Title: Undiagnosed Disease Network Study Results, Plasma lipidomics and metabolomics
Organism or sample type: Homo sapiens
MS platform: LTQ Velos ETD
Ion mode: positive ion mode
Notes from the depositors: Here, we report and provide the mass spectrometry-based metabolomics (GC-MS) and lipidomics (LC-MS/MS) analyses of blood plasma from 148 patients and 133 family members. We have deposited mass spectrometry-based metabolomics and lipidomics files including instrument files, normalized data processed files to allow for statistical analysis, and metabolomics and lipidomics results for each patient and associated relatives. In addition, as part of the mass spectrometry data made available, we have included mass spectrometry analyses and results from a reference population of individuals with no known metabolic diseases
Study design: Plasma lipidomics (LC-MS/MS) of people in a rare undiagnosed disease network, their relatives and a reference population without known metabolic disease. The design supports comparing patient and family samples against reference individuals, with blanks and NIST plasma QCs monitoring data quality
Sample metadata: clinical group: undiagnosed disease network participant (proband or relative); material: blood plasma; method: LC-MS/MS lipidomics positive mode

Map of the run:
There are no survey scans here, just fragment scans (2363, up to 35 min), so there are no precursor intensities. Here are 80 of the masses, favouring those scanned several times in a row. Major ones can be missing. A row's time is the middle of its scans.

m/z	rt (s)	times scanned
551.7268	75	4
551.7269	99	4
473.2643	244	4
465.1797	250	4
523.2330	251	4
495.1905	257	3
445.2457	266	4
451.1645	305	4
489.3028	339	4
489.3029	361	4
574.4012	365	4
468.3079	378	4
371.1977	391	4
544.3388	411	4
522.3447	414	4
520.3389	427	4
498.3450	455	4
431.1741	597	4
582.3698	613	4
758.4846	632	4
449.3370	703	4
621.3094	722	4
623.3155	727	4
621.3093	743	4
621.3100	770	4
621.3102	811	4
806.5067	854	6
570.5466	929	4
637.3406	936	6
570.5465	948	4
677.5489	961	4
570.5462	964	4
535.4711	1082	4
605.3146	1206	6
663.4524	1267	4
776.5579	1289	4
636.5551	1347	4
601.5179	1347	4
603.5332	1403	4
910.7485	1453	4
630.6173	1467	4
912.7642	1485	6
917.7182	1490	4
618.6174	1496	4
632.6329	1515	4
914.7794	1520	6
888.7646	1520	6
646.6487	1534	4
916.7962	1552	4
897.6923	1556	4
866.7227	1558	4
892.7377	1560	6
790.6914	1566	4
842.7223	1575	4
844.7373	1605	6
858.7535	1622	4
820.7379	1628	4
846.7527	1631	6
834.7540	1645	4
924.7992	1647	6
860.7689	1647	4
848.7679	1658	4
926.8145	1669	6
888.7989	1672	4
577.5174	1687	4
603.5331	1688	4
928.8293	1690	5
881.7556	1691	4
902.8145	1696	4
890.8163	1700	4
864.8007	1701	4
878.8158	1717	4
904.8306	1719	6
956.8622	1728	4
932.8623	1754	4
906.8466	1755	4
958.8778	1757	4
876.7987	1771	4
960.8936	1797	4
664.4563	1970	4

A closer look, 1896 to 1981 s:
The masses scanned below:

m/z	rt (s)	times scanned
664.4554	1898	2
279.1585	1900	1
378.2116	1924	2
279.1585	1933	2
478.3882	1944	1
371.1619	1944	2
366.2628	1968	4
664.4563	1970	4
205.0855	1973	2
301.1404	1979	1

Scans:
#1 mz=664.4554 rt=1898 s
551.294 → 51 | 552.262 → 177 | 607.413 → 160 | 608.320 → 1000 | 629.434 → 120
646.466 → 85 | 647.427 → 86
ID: Best ion formula, uncertain: C42H64O4P+. The selected precursor is its M+1 isotope peak.

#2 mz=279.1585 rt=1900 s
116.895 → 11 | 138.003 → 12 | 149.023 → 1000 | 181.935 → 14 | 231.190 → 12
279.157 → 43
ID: Ion C16H23O4+, likely [M+H]+ of C16H22O4; structure open. Class: Benzene and substituted derivatives.
Peak formulas, by exact mass:
- 279.157 = C16H23O4+ (precursor)
- 149.023 = C8H5O3+
Structure candidates for C16H22O4 [M+H]+, most likely first:
- Octyl hydrogen phthalate, CCCCCCCCOC(=O)c1ccccc1C(=O)O 0.26
- Dibutyl phthalate, CCCCOC(=O)c1ccccc1C(=O)OCCCC 0.07
- Diisobutyl phthalate, CC(C)COC(=O)c1ccccc1C(=O)OCC(C)C 0.07
- not listed 0.60

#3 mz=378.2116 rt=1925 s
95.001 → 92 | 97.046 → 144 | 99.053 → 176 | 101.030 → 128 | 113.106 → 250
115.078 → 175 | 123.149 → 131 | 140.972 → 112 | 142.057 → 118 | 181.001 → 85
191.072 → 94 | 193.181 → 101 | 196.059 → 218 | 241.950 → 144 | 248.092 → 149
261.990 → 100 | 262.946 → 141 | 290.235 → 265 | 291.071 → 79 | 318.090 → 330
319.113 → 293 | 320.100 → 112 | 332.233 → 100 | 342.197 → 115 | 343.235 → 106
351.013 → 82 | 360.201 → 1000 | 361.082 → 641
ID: Best ion formula, uncertain: C17H32NO8+.

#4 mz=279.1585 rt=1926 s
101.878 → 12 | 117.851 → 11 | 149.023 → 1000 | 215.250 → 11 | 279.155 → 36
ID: Ion C16H23O4+, likely [M+H]+ of C16H22O4; structure open. Class: Benzene and substituted derivatives.
Peak formulas, by exact mass:
- 149.023 = C8H5O3+
Structure candidates for C16H22O4 [M+H]+, most likely first:
- Dibutyl phthalate, CCCCOC(=O)c1ccccc1C(=O)OCCCC 0.27
- Octyl hydrogen phthalate, CCCCCCCCOC(=O)c1ccccc1C(=O)O 0.07
- Diisobutyl phthalate, CC(C)COC(=O)c1ccccc1C(=O)OCC(C)C 0.07
- not listed 0.59

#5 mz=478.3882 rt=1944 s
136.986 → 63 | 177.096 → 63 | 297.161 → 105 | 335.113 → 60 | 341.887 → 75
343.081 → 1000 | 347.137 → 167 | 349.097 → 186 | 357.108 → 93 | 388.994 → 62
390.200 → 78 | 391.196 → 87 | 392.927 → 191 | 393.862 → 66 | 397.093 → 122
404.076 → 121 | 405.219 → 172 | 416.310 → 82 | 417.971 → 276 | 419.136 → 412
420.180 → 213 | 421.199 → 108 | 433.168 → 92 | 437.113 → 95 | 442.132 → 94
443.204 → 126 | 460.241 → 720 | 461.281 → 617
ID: Best ion formula, uncertain: C29H52NO4+. Some main peaks are unassigned, so the spectrum may be mixed.

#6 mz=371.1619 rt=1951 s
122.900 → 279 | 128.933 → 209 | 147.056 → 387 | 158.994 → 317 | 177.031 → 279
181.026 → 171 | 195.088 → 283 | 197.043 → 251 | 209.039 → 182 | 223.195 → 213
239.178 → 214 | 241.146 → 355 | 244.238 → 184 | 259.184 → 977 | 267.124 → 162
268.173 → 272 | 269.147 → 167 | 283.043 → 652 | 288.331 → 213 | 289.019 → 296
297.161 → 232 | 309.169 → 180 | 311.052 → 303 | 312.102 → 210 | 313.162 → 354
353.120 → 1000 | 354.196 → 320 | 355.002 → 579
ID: Neutral losses: C2H2O3 to 297.161.

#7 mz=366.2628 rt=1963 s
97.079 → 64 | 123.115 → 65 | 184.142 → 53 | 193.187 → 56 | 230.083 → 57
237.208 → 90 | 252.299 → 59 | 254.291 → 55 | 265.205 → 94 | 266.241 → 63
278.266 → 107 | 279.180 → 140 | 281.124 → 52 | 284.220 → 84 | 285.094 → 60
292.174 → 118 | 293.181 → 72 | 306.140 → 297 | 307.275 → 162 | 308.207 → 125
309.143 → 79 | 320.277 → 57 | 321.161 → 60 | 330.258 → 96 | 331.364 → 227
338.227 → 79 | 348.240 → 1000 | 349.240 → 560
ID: Best ion formula, uncertain: C21H36NO4+. Some main peaks are unassigned, so the spectrum may be mixed.

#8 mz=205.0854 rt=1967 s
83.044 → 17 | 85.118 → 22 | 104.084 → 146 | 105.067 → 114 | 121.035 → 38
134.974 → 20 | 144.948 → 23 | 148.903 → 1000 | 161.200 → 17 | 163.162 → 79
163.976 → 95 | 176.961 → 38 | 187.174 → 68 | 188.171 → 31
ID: Best ion formula, uncertain: C12H13O3+. A better scan would help confirm this. Some main peaks are unassigned, so the spectrum may be mixed.

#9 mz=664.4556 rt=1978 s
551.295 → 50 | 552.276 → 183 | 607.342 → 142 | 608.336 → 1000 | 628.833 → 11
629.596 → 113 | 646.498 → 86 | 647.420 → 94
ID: Best ion formula, uncertain: C42H64O4P+. The selected precursor is its M+1 isotope peak.

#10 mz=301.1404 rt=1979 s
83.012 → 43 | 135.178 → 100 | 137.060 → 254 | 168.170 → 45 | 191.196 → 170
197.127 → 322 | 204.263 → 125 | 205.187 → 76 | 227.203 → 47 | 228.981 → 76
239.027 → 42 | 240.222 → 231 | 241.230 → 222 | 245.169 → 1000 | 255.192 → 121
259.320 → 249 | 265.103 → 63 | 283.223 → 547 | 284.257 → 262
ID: Best ion formula, uncertain: C16H22NaO4+. A better scan would help confirm this.

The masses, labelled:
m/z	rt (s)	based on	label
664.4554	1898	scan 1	perhaps an isotope peak of C42H64O4P+
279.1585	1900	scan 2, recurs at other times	probably C16H22O4 [M+H]+ (perhaps background, or a peak's tail)
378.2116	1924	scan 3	tentatively C17H32NO8+
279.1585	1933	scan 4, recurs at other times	probably C16H22O4 [M+H]+ (perhaps background, or a peak's tail)
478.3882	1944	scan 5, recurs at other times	tentatively C29H52NO4+ (the spectrum may be mixed) (perhaps background, or a peak's tail)
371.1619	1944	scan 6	no label
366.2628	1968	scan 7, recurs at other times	tentatively C21H36NO4+ (the spectrum may be mixed) (perhaps background, or a peak's tail)
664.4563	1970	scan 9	perhaps an isotope peak of C42H64O4P+
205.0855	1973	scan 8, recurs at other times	tentatively C12H13O3+ (the spectrum may be mixed) (perhaps background, or a peak's tail)
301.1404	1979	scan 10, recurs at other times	tentatively C16H22NaO4+ (perhaps background, or a peak's tail)